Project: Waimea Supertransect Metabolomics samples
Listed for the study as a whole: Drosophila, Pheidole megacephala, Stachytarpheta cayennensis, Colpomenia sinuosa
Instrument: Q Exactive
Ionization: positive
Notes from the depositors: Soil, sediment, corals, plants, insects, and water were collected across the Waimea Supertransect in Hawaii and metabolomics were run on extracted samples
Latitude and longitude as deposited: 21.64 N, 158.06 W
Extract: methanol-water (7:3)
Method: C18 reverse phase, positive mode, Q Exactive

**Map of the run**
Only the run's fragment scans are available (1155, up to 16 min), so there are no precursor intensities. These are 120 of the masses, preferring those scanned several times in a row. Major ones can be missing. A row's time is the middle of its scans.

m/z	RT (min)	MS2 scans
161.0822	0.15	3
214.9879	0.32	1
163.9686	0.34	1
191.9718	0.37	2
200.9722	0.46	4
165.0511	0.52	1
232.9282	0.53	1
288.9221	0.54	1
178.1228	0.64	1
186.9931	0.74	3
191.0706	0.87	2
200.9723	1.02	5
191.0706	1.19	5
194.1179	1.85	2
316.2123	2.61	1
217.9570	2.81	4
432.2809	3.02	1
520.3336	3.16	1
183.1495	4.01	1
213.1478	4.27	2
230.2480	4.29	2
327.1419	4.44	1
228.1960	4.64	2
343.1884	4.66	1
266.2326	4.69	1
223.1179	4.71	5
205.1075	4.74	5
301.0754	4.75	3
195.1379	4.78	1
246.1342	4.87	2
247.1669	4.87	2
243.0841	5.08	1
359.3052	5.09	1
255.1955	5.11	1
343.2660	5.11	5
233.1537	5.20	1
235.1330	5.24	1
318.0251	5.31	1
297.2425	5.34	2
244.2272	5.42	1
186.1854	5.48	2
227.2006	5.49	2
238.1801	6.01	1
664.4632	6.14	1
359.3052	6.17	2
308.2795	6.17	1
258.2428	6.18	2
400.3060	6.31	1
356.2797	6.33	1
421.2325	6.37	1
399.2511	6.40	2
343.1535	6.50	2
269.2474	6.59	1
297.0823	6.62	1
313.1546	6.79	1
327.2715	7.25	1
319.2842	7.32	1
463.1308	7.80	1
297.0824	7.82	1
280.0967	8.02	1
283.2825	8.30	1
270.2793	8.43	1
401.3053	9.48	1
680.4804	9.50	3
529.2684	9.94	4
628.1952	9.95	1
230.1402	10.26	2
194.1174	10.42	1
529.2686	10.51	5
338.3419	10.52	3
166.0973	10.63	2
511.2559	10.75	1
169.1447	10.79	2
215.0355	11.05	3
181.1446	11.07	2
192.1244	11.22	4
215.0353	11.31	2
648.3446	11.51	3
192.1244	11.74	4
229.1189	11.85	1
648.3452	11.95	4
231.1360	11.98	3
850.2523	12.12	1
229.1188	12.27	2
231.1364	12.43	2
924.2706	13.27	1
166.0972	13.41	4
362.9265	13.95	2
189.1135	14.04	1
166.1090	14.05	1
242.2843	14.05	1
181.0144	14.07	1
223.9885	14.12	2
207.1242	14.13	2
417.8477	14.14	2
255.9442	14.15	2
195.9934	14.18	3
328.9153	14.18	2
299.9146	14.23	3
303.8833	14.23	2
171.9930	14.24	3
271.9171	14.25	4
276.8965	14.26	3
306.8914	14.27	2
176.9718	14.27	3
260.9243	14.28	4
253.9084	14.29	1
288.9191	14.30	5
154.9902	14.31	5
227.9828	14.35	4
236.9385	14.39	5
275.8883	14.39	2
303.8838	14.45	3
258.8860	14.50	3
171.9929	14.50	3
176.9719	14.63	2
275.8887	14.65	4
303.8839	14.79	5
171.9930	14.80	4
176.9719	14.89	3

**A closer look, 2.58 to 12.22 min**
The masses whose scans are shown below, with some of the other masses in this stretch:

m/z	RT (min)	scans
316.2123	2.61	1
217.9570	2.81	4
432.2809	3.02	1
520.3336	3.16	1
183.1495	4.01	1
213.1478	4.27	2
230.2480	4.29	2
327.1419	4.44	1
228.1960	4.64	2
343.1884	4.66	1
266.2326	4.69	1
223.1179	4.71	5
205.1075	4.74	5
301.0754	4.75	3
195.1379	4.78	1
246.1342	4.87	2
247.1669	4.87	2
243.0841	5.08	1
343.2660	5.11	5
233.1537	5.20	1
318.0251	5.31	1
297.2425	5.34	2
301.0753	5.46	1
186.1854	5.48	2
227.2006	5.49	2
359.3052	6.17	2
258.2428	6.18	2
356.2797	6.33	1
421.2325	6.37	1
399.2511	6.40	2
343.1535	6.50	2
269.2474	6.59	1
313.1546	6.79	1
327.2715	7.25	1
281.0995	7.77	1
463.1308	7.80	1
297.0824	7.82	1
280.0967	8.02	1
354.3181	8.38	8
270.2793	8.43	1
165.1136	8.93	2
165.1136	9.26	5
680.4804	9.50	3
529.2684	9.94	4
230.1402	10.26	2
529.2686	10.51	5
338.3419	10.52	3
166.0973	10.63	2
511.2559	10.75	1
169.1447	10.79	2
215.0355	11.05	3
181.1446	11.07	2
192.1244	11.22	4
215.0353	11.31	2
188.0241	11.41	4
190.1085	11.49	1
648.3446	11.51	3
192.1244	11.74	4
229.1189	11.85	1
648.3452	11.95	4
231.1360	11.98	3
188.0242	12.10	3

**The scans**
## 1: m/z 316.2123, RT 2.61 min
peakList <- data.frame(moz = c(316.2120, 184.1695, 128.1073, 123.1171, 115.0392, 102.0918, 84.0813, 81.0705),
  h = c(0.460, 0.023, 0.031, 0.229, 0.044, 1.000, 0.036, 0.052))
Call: C16H30NO5+; most likely C16H29NO5 as [M+H]+. No structure assigned. Likely class: Fatty Acyls.
Peak assignments:
316.2120: C16H30NO5+ (precursor)
123.1171: C9H15+
115.0392: C5H7O3+
102.0918: C5H12NO+
81.0705: C6H9+
Candidates for C16H29NO5 [M+H]+, with the chance of each:
COC(=O)CCC(=O)OCCN1C(C)(C)CC(O)CC1(C)C 0.11
CC1(C)CC(OC(=O)CCCC(=O)O)CC(C)(C)N1CCO (in silico) 0.03
COC(=O)CCC(=O)OC1CC(C)(C)N(CCO)C(C)(C)C1 (in silico) 0.03
none of these 0.83

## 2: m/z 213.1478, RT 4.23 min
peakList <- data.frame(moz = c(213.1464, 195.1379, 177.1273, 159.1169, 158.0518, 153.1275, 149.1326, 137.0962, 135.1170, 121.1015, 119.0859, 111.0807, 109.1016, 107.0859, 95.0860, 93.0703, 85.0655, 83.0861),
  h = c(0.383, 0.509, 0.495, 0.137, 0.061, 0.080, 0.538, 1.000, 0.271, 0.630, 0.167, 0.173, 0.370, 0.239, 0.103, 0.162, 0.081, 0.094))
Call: C12H21O3+; most likely C12H20O3 as [M+H]+. No structure assigned.
Peak assignments:
195.1379: C12H19O2+ loss of H2O
177.1273: C12H17O+ loss of 2 H2O
159.1169: C12H15+ loss of 3 H2O
153.1275: C10H17O+ loss of C2H4O2
149.1326: C11H17+ loss of CH2O2 + H2O
137.0962: C9H13O+ loss of C3H8O2
135.1170: C10H15+ loss of C2H6O3
121.1015: C9H13+ loss of C3H8O3
119.0859: C9H11+
111.0807: C7H11O+
109.1016: C8H13+
107.0859: C8H11+
95.0860: C7H11+
93.0703: C7H9+
85.0655: C5H9O+
83.0861: C6H11+

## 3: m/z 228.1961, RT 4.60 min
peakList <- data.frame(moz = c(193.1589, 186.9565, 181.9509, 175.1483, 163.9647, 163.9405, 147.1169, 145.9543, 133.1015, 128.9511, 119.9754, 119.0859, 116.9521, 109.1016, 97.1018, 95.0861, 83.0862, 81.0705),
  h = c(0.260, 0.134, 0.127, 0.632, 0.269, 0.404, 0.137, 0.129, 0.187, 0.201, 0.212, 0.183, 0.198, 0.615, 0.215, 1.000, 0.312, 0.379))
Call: The ion is C13H26NO2+. Likely class: Fatty Acyls.
Peak assignments:
193.1589: C13H21O+ loss of H2O + NH3
175.1483: C13H19+ loss of 2 H2O + NH3
147.1169: C11H15+
133.1015: C10H13+
119.0859: C9H11+
109.1016: C8H13+
97.1018: C7H13+
95.0861: C7H11+
83.0862: C6H11+
81.0705: C6H9+

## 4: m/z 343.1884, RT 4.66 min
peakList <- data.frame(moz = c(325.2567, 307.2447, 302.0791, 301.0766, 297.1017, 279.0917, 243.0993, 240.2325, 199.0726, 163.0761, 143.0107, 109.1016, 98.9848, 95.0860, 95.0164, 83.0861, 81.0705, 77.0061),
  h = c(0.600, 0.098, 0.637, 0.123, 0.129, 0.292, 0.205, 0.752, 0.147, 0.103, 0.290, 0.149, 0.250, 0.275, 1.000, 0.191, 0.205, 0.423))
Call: Low-mass fragments fit 109.1016 C8H13+, 95.0860 C7H11+, 83.0861 C6H11+, 81.0705 C6H9+.

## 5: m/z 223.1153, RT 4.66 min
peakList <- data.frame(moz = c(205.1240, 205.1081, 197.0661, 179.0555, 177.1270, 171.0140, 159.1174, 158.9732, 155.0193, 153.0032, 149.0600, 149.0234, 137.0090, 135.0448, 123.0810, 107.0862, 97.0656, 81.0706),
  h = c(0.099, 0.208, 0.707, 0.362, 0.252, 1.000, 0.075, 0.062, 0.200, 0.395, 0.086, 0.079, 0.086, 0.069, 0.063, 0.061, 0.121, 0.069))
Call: Low-mass fragments fit 159.1174 C12H15+, 123.0810 C8H11O+, 107.0862 C8H11+, 97.0656 C6H9O+, 81.0706 C6H9+.

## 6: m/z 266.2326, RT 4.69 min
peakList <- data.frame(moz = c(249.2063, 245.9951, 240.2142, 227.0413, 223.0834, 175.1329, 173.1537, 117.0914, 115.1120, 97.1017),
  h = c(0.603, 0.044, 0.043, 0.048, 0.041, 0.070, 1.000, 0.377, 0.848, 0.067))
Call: Likely Tri(propylene glycol) butyl ether, CCCCOCC(C)OCC(C)OCC(C)O (C13H28O4, [M+NH4]+). Likely class: Organooxygen compounds.
Peak assignments:
249.2063: C13H29O4+ loss of NH3
173.1537: C10H21O2+
117.0914: C6H13O2+
115.1120: C7H15O+
97.1017: C7H13+
Candidates for C13H28O4 [M+NH4]+, with the chance of each:
Tri(propylene glycol) butyl ether, CCCCOCC(C)OCC(C)OCC(C)O 0.71
3-[3-(3-butoxypropoxy)propoxy]propan-1-ol, CCCCOCCCOCCCOCCCO 0.08
none of these 0.21

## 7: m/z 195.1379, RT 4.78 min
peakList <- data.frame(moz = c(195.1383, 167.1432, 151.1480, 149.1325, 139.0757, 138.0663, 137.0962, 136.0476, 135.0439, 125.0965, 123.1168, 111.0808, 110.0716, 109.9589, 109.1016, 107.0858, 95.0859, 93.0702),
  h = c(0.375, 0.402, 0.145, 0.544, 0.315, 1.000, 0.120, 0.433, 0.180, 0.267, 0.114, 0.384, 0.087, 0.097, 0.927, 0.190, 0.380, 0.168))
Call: The ion is C12H19O2+.
Peak assignments:
195.1383: C12H19O2+ (precursor)
167.1432: C11H19O+ loss of CO
151.1480: C11H19+ loss of CO2
149.1325: C11H17+ loss of CH2O2
139.0757: C8H11O2+ loss of C4H8
137.0962: C9H13O+ loss of C3H6O
125.0965: C8H13O+ loss of C4H6O
123.1168: C9H15+ loss of C3H4O2
111.0808: C7H11O+ loss of C5H8O
109.1016: C8H13+ loss of C4H6O2
107.0858: C8H11+ loss of C4H8O2
95.0859: C7H11+
93.0702: C7H9+

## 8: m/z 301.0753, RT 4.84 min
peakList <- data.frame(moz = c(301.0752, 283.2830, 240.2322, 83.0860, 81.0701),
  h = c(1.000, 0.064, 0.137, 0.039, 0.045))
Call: Ion formula probably C18H15NaOP+.

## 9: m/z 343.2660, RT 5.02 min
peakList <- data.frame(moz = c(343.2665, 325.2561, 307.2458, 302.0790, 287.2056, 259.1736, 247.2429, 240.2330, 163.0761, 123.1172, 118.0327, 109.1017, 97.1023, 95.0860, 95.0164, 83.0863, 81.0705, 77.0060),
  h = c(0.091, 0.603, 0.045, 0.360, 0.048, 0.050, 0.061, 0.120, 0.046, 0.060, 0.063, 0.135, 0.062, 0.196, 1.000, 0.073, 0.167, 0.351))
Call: C20H39O2S+; most likely C20H38O2S as [M+H]+. No structure assigned.
Peak assignments:
343.2665: C20H39O2S+ (precursor)
325.2561: C20H37OS+ loss of H2O
307.2458: C20H35S+ loss of 2 H2O
287.2056: C16H31O2S+ loss of C4H8
259.1736: C14H27O2S+ loss of C6H12
247.2429: C18H31+
123.1172: C9H15+
109.1017: C8H13+
97.1023: C7H13+
95.0860: C7H11+
95.0164: C2H7O2S+
83.0863: C6H11+
81.0705: C6H9+
77.0060: C2H5OS+
Candidates for C20H38O2S [M+H]+, with the chance of each:
CCCCCC=CCC=CCCCCCCCCS(=O)CCO (in silico) 0.18
none of these 0.82

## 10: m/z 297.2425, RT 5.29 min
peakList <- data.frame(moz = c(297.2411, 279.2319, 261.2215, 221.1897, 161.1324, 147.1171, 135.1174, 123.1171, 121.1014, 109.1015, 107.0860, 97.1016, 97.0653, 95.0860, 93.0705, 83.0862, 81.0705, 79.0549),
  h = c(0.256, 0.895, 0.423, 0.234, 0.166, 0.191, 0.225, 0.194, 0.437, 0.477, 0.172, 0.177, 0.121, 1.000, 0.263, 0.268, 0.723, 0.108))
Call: The ion is C18H33O3+.
Peak assignments:
297.2411: C18H33O3+ (precursor)
279.2319: C18H31O2+ loss of H2O
261.2215: C18H29O+ loss of 2 H2O
161.1324: C12H17+
147.1171: C11H15+
135.1174: C10H15+
123.1171: C9H15+
121.1014: C9H13+
109.1015: C8H13+
107.0860: C8H11+
97.1016: C7H13+
97.0653: C6H9O+
95.0860: C7H11+
93.0705: C7H9+
83.0862: C6H11+
81.0705: C6H9+
79.0549: C6H7+

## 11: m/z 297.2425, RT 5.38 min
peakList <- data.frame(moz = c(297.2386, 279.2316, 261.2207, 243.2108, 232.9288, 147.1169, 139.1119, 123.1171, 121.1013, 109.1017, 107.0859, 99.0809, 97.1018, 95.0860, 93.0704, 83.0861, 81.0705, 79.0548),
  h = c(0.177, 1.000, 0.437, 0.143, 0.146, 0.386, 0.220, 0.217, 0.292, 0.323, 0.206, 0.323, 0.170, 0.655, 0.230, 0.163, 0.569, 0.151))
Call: The ion is C18H33O3+.
Peak assignments:
279.2316: C18H31O2+ loss of H2O
243.2108: C18H27+ loss of 3 H2O
147.1169: C11H15+
139.1119: C9H15O+
123.1171: C9H15+
121.1013: C9H13+
109.1017: C8H13+
107.0859: C8H11+
99.0809: C6H11O+
97.1018: C7H13+
95.0860: C7H11+
93.0704: C7H9+
83.0861: C6H11+
81.0705: C6H9+
79.0548: C6H7+

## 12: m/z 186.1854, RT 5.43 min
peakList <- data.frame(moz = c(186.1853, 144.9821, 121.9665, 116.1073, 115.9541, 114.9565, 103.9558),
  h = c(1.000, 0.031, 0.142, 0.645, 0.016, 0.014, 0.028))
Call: C11H24NO+; most likely C11H23NO as [M+H]+. No structure assigned. A better scan would help confirm this.
Peak assignments:
186.1853: C11H24NO+ (precursor)
116.1073: C6H14NO+ loss of C5H10
Candidates for C11H23NO [M+H]+, with the chance of each:
undecanamide, CCCCCCCCCCC(N)=O 0.44
none of these 0.56

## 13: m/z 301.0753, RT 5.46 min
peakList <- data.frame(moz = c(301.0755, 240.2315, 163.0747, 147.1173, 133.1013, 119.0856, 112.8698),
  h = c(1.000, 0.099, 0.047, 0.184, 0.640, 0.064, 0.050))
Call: Low-mass fragments fit 147.1173 C11H15+, 133.1013 C10H13+, 119.0856 C9H11+. Ranked ion formulas (unconfirmed): C15H19Cl2O2+, score 0.11.

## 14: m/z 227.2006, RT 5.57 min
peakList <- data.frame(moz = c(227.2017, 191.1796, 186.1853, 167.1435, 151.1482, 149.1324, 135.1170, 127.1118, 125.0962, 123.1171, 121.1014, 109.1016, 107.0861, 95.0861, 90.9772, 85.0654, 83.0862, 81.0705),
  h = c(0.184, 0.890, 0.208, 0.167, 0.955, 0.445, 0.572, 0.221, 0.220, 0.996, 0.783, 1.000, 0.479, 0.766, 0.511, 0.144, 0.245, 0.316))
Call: The ion is C14H27O2+.
Peak assignments:
227.2017: C14H27O2+ (precursor)
191.1796: C14H23+ loss of 2 H2O
167.1435: C11H19O+ loss of C3H8O
151.1482: C11H19+ loss of C3H8O2
149.1324: C11H17+
127.1118: C8H15O+
125.0962: C8H13O+
123.1171: C9H15+
121.1014: C9H13+
109.1016: C8H13+
107.0861: C8H11+
95.0861: C7H11+
85.0654: C5H9O+
83.0862: C6H11+
81.0705: C6H9+

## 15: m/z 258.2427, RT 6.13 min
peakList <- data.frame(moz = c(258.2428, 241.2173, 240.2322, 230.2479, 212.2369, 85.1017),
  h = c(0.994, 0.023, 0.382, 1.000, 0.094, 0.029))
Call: C15H32NO2+; most likely C15H31NO2 as [M+H]+. No structure assigned.
Peak assignments:
258.2428: C15H32NO2+ (precursor)
240.2322: C15H30NO+ loss of H2O
230.2479: C14H32NO+ loss of CO

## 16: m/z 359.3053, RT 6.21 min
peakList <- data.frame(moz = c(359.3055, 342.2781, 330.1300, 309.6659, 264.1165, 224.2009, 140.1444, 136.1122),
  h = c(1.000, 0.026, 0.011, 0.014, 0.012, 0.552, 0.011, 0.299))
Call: The ion is C23H39N2O+.
Peak assignments:
359.3055: C23H39N2O+ (precursor)
224.2009: C14H26NO+
136.1122: C9H14N+

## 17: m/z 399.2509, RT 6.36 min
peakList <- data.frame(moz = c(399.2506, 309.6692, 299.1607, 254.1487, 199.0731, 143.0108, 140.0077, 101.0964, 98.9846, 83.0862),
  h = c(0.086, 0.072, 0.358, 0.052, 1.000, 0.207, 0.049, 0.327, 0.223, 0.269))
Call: Level 2: Tri(butoxyethyl)phosphate | C18H39O7P | [M+H]+ | C(CC)COCCOP(=O)(OCCOCCCC)OCCOCCCC. Class: Organic acids and derivatives / Organic phosphoric acids and derivatives.
Peak assignments:
399.2506: C18H40O7P+ (precursor)
199.0731: C6H16O5P+
143.0108: C2H8O5P+
101.0964: C6H13O+
98.9846: H4O4P+
83.0862: C6H11+

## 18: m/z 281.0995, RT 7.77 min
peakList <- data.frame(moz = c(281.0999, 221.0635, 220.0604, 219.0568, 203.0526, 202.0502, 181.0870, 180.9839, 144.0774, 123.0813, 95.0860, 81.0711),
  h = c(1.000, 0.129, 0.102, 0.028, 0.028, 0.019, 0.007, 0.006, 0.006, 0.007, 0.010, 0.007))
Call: Losses from the precursor: C6H6 to 203.0526. Low-mass fragments fit 123.0813 C8H11O+, 95.0860 C7H11+.

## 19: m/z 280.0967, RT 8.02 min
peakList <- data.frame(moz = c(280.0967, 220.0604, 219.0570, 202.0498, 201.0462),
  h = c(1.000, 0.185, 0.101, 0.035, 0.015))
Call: Probably not a sample metabolite as such: calcium adduct ion, CaC11H18N3O3+.

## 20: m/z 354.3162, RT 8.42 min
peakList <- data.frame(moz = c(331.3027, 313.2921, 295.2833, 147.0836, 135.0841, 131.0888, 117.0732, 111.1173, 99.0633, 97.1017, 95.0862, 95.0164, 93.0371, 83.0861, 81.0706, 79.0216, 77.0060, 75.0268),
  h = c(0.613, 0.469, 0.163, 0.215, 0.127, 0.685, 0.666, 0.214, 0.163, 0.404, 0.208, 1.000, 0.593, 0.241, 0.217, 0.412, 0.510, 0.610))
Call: Low-mass fragments fit 111.1173 C8H15+, 97.1017 C7H13+, 95.0862 C7H11+, 83.0861 C6H11+, 81.0706 C6H9+.

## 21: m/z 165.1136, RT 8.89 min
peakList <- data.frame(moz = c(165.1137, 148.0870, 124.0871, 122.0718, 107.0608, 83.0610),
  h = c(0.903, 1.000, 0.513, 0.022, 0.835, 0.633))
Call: The ion is C8H13N4+.
Peak assignments:
165.1137: C8H13N4+ (precursor)
148.0870: C8H10N3+ loss of NH3
124.0871: C6H10N3+ loss of C2H3N
107.0608: C6H7N2+ loss of C2H6N2
83.0610: C4H7N2+ loss of C4H6N2

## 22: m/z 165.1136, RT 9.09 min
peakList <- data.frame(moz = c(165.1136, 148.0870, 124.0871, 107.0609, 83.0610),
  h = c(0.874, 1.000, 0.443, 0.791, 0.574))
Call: The ion is C8H13N4+.
Peak assignments:
165.1136: C8H13N4+ (precursor)
148.0870: C8H10N3+ loss of NH3
124.0871: C6H10N3+ loss of C2H3N
107.0609: C6H7N2+ loss of C2H6N2
83.0610: C4H7N2+ loss of C4H6N2

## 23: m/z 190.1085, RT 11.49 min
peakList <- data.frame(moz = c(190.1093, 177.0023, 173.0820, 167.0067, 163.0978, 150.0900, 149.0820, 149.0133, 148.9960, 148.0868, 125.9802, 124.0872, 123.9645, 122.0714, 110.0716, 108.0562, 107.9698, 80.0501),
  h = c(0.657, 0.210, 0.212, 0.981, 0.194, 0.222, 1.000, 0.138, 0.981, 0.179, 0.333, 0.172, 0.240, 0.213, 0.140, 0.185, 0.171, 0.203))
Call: The ion is C9H12N5+. A better scan would help confirm this.

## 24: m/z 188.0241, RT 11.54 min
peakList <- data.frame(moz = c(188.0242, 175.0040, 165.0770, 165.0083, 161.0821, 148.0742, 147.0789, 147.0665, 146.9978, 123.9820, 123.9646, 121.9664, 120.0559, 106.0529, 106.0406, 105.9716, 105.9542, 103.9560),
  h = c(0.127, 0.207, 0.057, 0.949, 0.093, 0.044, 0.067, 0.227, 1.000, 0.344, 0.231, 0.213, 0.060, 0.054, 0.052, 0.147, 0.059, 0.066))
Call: Probably not a sample metabolite as such: iron adduct ion, FeC5H12N2O2+.

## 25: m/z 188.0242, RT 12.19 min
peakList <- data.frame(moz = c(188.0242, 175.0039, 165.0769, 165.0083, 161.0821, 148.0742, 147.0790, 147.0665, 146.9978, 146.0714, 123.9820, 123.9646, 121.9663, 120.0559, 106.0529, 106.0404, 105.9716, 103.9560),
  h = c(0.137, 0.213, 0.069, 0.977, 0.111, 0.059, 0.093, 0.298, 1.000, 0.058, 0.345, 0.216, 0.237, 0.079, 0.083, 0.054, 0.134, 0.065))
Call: Low-mass fragments fit 120.0559 C6H6N3+, 106.0404 C5H4N3+.

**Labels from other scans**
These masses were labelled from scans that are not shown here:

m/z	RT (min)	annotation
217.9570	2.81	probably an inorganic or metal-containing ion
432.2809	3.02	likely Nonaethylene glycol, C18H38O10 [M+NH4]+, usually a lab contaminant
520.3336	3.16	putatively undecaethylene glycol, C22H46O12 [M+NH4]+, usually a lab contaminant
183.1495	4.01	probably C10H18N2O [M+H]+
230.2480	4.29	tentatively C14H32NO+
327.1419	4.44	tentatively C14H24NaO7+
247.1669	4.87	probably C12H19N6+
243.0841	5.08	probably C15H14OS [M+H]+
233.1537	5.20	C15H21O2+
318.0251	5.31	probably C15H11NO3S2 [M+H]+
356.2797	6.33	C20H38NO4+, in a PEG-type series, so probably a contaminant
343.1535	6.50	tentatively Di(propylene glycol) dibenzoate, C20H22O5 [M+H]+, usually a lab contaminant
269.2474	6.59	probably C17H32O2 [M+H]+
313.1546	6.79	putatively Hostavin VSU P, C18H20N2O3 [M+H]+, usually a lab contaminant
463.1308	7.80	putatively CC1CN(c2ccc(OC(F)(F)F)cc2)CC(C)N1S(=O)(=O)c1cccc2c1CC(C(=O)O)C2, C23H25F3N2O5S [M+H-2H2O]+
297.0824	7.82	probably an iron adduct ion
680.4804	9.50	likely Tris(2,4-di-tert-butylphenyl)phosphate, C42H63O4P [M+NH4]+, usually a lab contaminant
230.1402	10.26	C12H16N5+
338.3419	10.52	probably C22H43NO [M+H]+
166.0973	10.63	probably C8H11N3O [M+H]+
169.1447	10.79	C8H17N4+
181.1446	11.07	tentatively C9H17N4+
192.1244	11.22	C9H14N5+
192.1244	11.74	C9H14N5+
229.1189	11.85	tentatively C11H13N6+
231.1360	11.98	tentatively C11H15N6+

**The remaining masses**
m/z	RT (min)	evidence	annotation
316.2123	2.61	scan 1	probably C16H29NO5 [M+H]+
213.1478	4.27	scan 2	probably C12H20O3 [M+H]+
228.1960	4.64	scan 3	C13H26NO2+
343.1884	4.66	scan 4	not assigned
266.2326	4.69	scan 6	likely Tri(propylene glycol) butyl ether, C13H28O4 [M+NH4]+, usually a lab contaminant
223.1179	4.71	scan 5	not assigned
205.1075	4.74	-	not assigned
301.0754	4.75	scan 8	tentatively C18H15NaOP+
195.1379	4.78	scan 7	C12H19O2+
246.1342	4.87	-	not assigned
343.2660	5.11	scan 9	probably C20H38O2S [M+H]+
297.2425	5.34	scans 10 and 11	C18H33O3+
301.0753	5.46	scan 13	not assigned
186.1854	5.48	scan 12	probably C11H23NO [M+H]+
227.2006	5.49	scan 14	C14H27O2+
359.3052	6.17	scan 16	C23H39N2O+
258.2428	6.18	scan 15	probably C15H31NO2 [M+H]+
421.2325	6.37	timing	probably [M+Na]+ of the molecule that gives 399.2511 (putatively Tri(butoxyethyl)phosphate), usually a lab contaminant
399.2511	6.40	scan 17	putatively Tri(butoxyethyl)phosphate, C18H39O7P [M+H]+, usually a lab contaminant
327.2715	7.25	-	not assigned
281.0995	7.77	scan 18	not assigned
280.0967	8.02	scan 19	probably a calcium adduct ion
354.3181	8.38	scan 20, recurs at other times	not assigned (perhaps background, or a peak's tail)
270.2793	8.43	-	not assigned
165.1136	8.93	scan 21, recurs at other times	C8H13N4+ (perhaps background, or a peak's tail)
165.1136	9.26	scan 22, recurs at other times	C8H13N4+ (perhaps background, or a peak's tail)
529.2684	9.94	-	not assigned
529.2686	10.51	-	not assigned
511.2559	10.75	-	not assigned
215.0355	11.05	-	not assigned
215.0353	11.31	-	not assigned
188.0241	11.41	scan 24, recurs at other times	probably an iron adduct ion (perhaps background, or a peak's tail)
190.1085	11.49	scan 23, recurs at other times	probably C9H12N5+ (perhaps background, or a peak's tail)
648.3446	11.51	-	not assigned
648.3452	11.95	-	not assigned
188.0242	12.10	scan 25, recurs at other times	not assigned (perhaps background, or a peak's tail)

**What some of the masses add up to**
- At 6.40 min, 2 masses probably come from one molecule, putatively Tri(butoxyethyl)phosphate (C18H39O7P), usually a lab contaminant: 399.2511 [M+H]+ and 421.2325 [M+Na]+.